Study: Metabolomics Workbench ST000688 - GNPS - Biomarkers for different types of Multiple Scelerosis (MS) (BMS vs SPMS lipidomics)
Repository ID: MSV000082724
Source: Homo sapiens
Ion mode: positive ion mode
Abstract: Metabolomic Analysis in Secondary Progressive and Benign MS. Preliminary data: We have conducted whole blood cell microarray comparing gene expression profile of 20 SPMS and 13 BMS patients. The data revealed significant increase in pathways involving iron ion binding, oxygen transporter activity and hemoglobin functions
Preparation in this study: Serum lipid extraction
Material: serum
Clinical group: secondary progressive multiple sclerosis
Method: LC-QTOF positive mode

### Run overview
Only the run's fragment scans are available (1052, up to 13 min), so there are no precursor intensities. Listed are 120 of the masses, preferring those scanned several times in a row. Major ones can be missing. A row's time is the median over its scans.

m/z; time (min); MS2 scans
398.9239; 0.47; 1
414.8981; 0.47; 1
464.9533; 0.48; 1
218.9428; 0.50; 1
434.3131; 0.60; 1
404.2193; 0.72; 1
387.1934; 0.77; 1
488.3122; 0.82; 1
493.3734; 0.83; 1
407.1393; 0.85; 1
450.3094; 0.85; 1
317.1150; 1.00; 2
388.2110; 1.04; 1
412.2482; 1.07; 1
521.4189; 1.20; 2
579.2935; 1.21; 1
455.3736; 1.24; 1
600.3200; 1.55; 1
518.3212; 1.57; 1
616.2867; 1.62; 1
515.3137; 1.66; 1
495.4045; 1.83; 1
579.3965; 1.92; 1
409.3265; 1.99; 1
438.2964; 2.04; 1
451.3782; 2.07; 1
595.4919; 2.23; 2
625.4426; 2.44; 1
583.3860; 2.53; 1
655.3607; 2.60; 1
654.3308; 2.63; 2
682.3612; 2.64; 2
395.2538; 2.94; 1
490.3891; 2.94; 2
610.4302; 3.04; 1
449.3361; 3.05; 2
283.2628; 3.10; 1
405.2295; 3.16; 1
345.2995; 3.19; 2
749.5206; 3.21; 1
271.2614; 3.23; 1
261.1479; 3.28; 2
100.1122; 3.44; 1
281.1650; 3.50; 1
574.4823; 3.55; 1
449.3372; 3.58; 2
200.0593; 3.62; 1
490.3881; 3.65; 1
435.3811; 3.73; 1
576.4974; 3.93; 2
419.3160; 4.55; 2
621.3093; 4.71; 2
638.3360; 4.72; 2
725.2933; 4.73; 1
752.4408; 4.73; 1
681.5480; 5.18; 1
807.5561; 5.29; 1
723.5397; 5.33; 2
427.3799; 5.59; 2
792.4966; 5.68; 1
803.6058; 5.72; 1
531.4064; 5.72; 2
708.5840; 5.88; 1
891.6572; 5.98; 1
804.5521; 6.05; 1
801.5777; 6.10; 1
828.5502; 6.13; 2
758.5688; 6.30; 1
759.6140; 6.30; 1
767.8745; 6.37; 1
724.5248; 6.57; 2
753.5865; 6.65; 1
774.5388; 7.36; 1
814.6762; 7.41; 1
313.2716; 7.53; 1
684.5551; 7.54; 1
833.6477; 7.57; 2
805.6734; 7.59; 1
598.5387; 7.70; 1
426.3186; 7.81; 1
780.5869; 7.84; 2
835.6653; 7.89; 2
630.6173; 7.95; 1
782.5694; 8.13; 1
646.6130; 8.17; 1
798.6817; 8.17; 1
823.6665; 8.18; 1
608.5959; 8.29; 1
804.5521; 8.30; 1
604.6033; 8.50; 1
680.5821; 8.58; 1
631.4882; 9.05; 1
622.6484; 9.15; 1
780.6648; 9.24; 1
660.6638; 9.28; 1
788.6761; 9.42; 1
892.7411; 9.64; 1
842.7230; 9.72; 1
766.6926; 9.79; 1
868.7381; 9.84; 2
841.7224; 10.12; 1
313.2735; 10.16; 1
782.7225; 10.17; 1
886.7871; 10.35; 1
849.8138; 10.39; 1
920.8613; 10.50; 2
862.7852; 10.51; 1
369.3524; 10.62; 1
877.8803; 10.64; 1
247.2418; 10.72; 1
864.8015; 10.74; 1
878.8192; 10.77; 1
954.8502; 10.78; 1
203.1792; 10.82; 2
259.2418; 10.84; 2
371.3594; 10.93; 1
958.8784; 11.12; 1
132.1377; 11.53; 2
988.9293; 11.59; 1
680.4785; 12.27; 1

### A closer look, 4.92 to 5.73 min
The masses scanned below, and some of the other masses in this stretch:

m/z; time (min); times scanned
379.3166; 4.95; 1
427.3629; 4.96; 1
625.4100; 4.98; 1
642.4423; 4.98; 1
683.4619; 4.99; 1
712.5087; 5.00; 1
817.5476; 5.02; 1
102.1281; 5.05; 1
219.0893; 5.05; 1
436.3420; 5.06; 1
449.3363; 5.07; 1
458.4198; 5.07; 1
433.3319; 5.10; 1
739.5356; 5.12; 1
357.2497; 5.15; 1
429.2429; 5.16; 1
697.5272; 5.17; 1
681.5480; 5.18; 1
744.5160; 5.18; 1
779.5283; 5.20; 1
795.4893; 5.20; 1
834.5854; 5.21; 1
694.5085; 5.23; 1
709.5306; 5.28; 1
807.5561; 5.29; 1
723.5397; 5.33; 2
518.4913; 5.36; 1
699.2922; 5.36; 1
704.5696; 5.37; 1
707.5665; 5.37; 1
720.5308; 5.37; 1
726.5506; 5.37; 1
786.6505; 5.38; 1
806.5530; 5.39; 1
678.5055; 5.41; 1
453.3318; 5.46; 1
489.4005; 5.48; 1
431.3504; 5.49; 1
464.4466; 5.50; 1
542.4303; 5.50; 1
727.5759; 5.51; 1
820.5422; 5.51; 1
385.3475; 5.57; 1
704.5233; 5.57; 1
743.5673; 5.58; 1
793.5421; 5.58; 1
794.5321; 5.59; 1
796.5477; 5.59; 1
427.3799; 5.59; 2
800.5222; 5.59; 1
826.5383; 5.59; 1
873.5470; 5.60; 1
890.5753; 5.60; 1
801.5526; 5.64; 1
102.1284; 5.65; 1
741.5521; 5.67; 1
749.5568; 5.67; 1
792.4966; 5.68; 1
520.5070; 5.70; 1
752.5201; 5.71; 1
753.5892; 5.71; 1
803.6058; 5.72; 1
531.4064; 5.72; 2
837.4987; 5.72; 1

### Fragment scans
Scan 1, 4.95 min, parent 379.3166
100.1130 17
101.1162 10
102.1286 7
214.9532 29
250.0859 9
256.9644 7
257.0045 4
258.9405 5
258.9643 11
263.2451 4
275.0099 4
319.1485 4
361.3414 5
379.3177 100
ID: Fragments with one fitting formula: 102.1286 C6H16N+, 100.1130 C6H14N+.

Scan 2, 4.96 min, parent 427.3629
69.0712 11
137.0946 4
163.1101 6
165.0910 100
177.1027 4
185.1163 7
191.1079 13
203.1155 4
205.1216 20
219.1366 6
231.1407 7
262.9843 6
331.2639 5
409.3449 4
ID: Candidate ion formulas, none certain: C23H47N4O3+, score 0.13.

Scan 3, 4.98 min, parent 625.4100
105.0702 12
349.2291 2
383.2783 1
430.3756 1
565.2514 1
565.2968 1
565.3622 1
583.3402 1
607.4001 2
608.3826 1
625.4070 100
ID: Candidate ion formulas, none certain: C39H53N4O3+, score 0.36. Precursor loses H2O to 607.4001. Fragments with one fitting formula: 105.0702 C8H9+.

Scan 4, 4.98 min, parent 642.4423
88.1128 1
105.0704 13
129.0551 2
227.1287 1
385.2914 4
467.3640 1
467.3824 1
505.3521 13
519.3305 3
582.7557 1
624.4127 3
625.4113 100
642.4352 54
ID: Best ion formula, uncertain: C38H60NO7+. Estimated probability 0.51.
Ranked candidates for C38H56O7 [M+NH4]+: CCCCCCCCCCCCCCCC(=O)OCC(O)C1OC(c2ccc(C)cc2)OC2COC(c3ccc(C)cc3)OC21 (in silico) (0.10) | something else (0.90)
Peaks: 642.4352 C38H60NO7+ (precursor) | 625.4113 C38H57O7+ (loss of NH3) | 505.3521 C30H49O6+ | 385.2914 C22H41O5+ | 105.0704 C8H9+

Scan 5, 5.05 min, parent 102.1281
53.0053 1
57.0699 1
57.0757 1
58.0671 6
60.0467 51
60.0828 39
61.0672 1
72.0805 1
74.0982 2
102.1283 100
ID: Best ion formula, uncertain: C6H16N+.

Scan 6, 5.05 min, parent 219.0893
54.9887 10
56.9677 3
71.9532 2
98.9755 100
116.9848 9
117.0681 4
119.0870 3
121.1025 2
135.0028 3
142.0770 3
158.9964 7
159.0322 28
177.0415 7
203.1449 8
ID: Likely metal adduct ion. Estimated probability 0.71.

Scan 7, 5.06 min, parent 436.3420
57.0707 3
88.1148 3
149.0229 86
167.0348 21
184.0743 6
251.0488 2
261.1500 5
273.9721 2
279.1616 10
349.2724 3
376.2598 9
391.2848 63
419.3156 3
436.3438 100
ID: C26H46NO4+; most likely C26H42O4 as [M+NH4]+. No structure assigned. Estimated probability 0.93. Class: Benzene and substituted derivatives.
Peaks: 436.3438 C26H46NO4+ (precursor) | 391.2848 C24H39O4+ (loss of C2H7N) | 167.0348 C8H7O4+ | 149.0229 C8H5O3+

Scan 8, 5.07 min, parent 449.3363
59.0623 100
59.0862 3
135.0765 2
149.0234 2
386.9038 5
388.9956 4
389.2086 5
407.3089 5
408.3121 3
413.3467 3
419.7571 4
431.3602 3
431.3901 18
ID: Best ion formula, uncertain: C26H45N2O4+. A better scan would help confirm this.

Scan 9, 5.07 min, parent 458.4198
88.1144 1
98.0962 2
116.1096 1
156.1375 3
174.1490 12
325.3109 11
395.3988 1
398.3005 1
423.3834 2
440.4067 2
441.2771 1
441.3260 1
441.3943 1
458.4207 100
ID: C27H56NO4+; most likely C27H55NO4 as [M+H]+. No structure assigned. Estimated probability 0.83. Class: Fatty Acyls. A better scan would help confirm this.
Peaks: 458.4207 C27H56NO4+ (precursor) | 441.3943 C27H53O4+ (loss of NH3) | 440.4067 C27H54NO3+ (loss of H2O) | 423.3834 C27H51O3+ (loss of H2O + NH3) | 325.3109 C21H41O2+ | 174.1490 C9H20NO2+ | 156.1375 C9H18NO+ | 98.0962 C6H12N+

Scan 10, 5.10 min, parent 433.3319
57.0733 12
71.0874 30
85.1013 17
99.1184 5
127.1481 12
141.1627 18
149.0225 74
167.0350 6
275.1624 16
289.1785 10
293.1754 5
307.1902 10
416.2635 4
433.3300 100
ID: C27H45O4+; most likely C27H44O4 as [M+H]+. No structure assigned. Estimated probability 0.99. Class: Benzene and substituted derivatives.
Peaks: 433.3300 C27H45O4+ (precursor) | 307.1902 C18H27O4+ | 293.1754 C17H25O4+ | 289.1785 C18H25O3+ | 275.1624 C17H23O3+ | 167.0350 C8H7O4+ | 149.0225 C8H5O3+ | 141.1627 C10H21+ | 127.1481 C9H19+ | 85.1013 C6H13+

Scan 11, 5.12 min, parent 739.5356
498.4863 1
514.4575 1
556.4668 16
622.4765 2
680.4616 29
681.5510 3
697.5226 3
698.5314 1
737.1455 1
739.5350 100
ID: Probably SM 34:2;O3, C39H77N2O7P, as [M+Na]+. Estimated probability 0.86.
Peaks: 739.5350 C39H77N2NaO7P+ (precursor) | 697.5226 C37H75N2NaO6P+ (loss of C2H2O) | 680.4616 C36H68NNaO7P+ (loss of C3H9N)

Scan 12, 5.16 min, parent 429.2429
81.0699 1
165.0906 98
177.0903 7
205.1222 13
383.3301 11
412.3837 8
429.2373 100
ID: Candidate ion formulas, none certain: C29H33O3+, score 0.18.

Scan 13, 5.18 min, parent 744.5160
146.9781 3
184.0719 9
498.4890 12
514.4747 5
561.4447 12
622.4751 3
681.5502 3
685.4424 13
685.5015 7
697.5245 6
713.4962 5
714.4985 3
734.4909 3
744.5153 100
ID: Tentatively the lipid PC 32:3;O (C40H74NO9P, [M+H]+). Estimated probability 0.57.
Peaks: 744.5153 C40H75NO9P+ (precursor) | 685.4424 C37H66O9P+ (loss of C3H9N) | 622.4751 C33H69NO7P+ | 561.4447 C35H62O3P+ | 498.4890 C31H64NO3+ | 184.0719 C5H15NO4P+

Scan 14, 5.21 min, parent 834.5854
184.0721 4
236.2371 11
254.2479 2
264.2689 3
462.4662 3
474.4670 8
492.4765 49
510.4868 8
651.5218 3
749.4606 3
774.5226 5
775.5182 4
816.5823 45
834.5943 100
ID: Tentatively the lipid Hex2Cer 32:1;O2 (C44H83NO13, [M+H]+). Estimated probability 0.57.
Peaks: 834.5943 C44H84NO13+ (precursor) | 816.5823 C44H82NO12+ (loss of H2O) | 775.5182 C41H75O13+ (loss of C3H9N) | 510.4868 C32H64NO3+ | 492.4765 C32H62NO2+ | 474.4670 C32H60NO+ | 462.4662 C31H60NO+ | 264.2689 C18H34N+ | 236.2371 C16H30N+

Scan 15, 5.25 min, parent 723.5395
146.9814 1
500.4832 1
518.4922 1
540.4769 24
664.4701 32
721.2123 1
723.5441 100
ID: Tentatively the lipid SM 34:2;O2 (C39H77N2O6P, [M+Na]+). Estimated probability 0.55.
Peaks: 723.5441 C39H77N2NaO6P+ (precursor) | 664.4701 C36H68NNaO6P+ (loss of C3H9N)

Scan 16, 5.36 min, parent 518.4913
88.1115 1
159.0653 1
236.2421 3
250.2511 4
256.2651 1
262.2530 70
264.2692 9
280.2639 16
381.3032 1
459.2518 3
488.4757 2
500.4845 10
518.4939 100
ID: The ion is C34H64NO2+. Estimated probability 1.00.
Peaks: 518.4939 C34H64NO2+ (precursor) | 500.4845 C34H62NO+ (loss of H2O) | 280.2639 C18H34NO+ | 264.2692 C18H34N+ | 262.2530 C18H32N+ | 250.2511 C17H32N+

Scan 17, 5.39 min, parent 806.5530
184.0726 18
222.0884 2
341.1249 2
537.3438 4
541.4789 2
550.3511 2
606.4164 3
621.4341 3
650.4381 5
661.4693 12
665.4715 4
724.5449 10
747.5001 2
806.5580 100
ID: Best ion formula, uncertain: C42H81NO11P+. Estimated probability 0.51.
Peaks: 806.5580 C42H81NO11P+ (precursor) | 724.5449 C38H79NO9P+ (loss of C4H2O2) | 665.4715 C35H70O9P+ | 650.4381 C33H65NO9P+ | 550.3511 C27H53NO8P+ | 541.4789 C33H65O5+ | 222.0884 C8H17NO4P+ | 184.0726 C5H15NO4P+

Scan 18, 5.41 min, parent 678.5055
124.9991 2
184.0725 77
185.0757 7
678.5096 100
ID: C36H73NO8P+; most likely C36H72NO8P as [M+H]+. No structure assigned. Estimated probability 1.00. Class: Glycerophospholipids.
Peaks: 678.5096 C36H73NO8P+ (precursor) | 184.0725 C5H15NO4P+

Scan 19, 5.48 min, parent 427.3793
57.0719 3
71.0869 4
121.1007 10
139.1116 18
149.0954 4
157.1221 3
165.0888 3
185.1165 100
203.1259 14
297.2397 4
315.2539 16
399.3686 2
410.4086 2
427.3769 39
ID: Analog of Bis(2-ethylhexyl) nonanedioate (CCCCC(CC)COC(=O)CCCCCCCC(=O)OCC(CC)CCCC); mass difference +14.0157, +CH2. Formula C26H50O4, [M+H]+. The formula is firmer than the structure.
Peaks: 427.3769 C26H51O4+ (precursor) | 185.1165 C10H17O3+ | 157.1221 C9H17O2+ | 149.0954 C10H13O+ | 139.1116 C9H15O+ | 121.1007 C9H13+

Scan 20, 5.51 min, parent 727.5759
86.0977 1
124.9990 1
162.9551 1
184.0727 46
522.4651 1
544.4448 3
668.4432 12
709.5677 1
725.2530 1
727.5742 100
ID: sphingomyelin; SM 36:3;O2; C41H79N2O6P; [M+H]+.
Peaks: 727.5742 C41H80N2O6P+ (precursor) | 184.0727 C5H15NO4P+

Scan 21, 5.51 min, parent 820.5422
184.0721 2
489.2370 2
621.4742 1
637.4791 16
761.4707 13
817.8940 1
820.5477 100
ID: C44H80NNaO9P+; most likely C44H80NO9P as [M+Na]+. No structure assigned. Estimated probability 0.90. Class: Glycerophospholipids.
Peaks: 820.5477 C44H80NNaO9P+ (precursor) | 761.4707 C41H71NaO9P+ (loss of C3H9N) | 489.2370 C25H39NaO6P+

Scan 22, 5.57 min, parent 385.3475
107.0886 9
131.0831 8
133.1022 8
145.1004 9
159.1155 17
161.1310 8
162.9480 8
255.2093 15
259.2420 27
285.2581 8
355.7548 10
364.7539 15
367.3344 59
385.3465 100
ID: The ion is C27H45O+. Estimated probability 1.00. Class: Steroids and steroid derivatives.
Ranked candidates for C27H44O [M+H]+: Vitamin D3, C=C1CCC(O)CC1=CC=C1CCCC2(C)C1CCC2C(C)CCCC(C)C (0.08) | Previtamin D3, CC1=C(C=CC2=CCCC3(C)C2CCC3C(C)CCCC(C)C)CC(O)CC1 (0.05) | something else (0.87)
Peaks: 385.3465 C27H45O+ (precursor) | 367.3344 C27H43+ (loss of H2O) | 285.2581 C21H33+ | 259.2420 C19H31+ | 255.2093 C19H27+ | 159.1155 C12H15+ | 145.1004 C11H13+ | 133.1022 C10H13+

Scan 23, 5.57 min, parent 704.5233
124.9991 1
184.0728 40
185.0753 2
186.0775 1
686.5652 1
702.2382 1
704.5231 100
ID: Level 3: PC 30:1 | C38H74NO8P | [M+H]+.
Peaks: 704.5231 C38H75NO8P+ (precursor) | 184.0728 C5H15NO4P+

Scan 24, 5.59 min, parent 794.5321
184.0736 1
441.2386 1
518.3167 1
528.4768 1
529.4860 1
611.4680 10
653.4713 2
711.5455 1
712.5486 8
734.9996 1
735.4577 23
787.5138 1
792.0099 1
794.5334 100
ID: C42H78NNaO9P+; most likely C42H78NO9P as [M+Na]+. No structure assigned. Estimated probability 0.90. Class: Glycerophospholipids.
Peaks: 794.5334 C42H78NNaO9P+ (precursor) | 735.4577 C39H69NaO9P+ (loss of C3H9N) | 712.5486 C42H75NNaO6+ (loss of H3O3P)

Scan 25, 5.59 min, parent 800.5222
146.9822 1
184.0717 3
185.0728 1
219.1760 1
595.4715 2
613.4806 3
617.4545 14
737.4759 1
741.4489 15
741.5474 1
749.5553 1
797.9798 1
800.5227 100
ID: Tentatively the lipid PC 36:6 (C44H76NO8P, [M+Na]+). Estimated probability 0.59.
Peaks: 800.5227 C44H76NNaO8P+ (precursor) | 741.4489 C41H67NaO8P+ (loss of C3H9N) | 146.9822 C2H5NaO4P+

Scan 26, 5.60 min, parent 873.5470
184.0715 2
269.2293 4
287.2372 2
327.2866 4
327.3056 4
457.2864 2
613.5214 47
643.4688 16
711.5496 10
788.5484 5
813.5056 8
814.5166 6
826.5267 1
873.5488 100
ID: C46H82O13P+; most likely C46H81O13P as [M+H]+. No structure assigned. Estimated probability 0.80. Class: Glycerophospholipids.
Peaks: 873.5488 C46H82O13P+ (precursor) | 613.5214 C40H69O4+ | 327.3056 C24H39+ | 327.2866 C20H39O3+

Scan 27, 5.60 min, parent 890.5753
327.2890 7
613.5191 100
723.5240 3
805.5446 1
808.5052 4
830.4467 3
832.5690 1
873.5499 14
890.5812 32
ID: Appears at about the same time as scan 26, and together they fit one molecule, C46H81O13P, as [M+H]+ there and [M+NH4]+ here. Lipid: PI 37:4 (C46H81O13P, [M+NH4]+).
Peaks: 890.5812 C46H85NO13P+ (precursor) | 873.5499 C46H82O13P+ (loss of NH3) | 613.5191 C40H69O4+ | 327.2890 C20H39O3+

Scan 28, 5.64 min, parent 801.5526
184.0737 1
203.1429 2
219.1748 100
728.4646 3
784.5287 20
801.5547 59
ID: Tentatively Irganox 3114, CC(C)(C)c1cc(Cn2c(=O)n(Cc3cc(C(C)(C)C)c(O)c(C(C)(C)C)c3)c(=O)n(Cc3cc(C(C)(C)C)c(O)c(C(C)(C)C)c3)c2=O)cc(C(C)(C)C)c1O (C48H69N3O6, [M+NH4]+). Estimated probability 0.65. Class: Benzene and substituted derivatives.
Ranked candidates for C48H69N3O6 [M+NH4]+: Irganox 3114, CC(C)(C)c1cc(Cn2c(=O)n(Cc3cc(C(C)(C)C)c(O)c(C(C)(C)C)c3)c(=O)n(Cc3cc(C(C)(C)C)c(O)c(C(C)(C)C)c3)c2=O)cc(C(C)(C)C)c1O (0.65) | something else (0.35)
Peaks: 801.5547 C48H73N4O6+ (precursor) | 784.5287 C48H70N3O6+ (loss of NH3) | 219.1748 C15H23O+

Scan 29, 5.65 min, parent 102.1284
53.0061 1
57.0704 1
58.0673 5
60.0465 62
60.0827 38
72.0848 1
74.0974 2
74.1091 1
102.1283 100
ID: Best ion formula, uncertain: C6H16N+.

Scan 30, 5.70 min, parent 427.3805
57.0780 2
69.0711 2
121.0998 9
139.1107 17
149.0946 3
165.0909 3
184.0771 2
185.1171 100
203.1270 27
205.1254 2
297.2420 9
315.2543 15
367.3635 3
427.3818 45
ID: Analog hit: Di(2-ethylhexyl) adipate | CCCCC(CC)COC(=O)CCCCC(=O)OCC(CC)CCCC | [M+H]+ | delta +56.0626 | +C4H8. Ion C26H51O4+, neutral C26H50O4. Treat the relationship as a lead only.
Peaks: 427.3818 C26H51O4+ (precursor) | 315.2543 C18H35O4+ | 297.2420 C18H33O3+ | 203.1270 C10H19O4+ | 185.1171 C10H17O3+

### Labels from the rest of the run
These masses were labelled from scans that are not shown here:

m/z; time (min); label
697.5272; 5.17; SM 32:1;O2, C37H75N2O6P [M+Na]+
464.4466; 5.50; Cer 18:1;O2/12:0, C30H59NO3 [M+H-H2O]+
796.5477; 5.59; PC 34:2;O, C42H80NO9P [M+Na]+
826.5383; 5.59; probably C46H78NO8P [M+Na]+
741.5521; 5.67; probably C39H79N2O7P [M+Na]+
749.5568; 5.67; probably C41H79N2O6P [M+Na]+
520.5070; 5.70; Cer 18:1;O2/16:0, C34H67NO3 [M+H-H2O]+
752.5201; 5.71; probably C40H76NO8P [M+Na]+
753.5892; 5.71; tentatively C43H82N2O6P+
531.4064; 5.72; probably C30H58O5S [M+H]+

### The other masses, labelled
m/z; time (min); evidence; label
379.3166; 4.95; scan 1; unknown
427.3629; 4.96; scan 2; unknown
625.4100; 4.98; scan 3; unknown
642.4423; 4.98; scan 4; tentatively C38H60NO7+
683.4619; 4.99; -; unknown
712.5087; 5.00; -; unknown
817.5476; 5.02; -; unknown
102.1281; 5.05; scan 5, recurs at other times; tentatively C6H16N+ (perhaps background, or a peak's tail)
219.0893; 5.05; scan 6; probably a metal adduct ion
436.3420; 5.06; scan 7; probably C26H42O4 [M+NH4]+
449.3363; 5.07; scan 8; tentatively C26H45N2O4+
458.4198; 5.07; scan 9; probably C27H55NO4 [M+H]+
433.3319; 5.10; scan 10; probably C27H44O4 [M+H]+
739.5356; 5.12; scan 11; likely SM 34:2;O3, C39H77N2O7P [M+Na]+
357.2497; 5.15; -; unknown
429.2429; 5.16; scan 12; unknown
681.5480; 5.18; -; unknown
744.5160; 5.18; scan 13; tentatively PC 32:3;O, C40H74NO9P [M+H]+
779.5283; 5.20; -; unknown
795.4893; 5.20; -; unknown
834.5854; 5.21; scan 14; tentatively Hex2Cer 32:1;O2, C44H83NO13 [M+H]+
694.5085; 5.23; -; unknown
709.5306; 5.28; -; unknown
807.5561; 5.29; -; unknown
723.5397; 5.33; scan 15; tentatively SM 34:2;O2, C39H77N2O6P [M+Na]+
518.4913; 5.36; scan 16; C34H64NO2+
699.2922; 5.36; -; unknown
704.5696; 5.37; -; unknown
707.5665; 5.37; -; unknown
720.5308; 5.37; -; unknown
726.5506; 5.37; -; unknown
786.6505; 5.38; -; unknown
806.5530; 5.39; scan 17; tentatively C42H81NO11P+
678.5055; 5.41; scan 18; probably C36H72NO8P [M+H]+
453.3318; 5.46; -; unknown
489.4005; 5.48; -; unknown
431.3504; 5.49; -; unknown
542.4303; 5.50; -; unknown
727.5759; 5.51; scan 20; SM 36:3;O2, C41H79N2O6P [M+H]+
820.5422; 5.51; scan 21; probably C44H80NO9P [M+Na]+
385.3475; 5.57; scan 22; C27H45O+
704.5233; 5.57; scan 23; PC 30:1, C38H74NO8P [M+H]+
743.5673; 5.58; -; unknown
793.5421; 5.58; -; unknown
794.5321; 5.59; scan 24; probably C42H78NO9P [M+Na]+
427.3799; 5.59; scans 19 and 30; probably C26H50O4 [M+H]+
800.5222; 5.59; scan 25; tentatively PC 36:6, C44H76NO8P [M+Na]+
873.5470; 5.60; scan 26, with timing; probably [M+H]+ of the molecule that gives 890.5753 (PI 37:4)
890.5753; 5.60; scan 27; PI 37:4, C46H81O13P [M+NH4]+
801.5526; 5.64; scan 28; tentatively Irganox 3114, C48H69N3O6 [M+NH4]+, usually a lab contaminant
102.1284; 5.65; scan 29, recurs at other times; tentatively C6H16N+ (perhaps background, or a peak's tail)
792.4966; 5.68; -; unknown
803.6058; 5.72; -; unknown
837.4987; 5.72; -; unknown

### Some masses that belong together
- At 5.60 min, 2 masses probably come from one molecule, PI 37:4 (C46H81O13P): 890.5753 [M+NH4]+ and 873.5470 [M+H]+.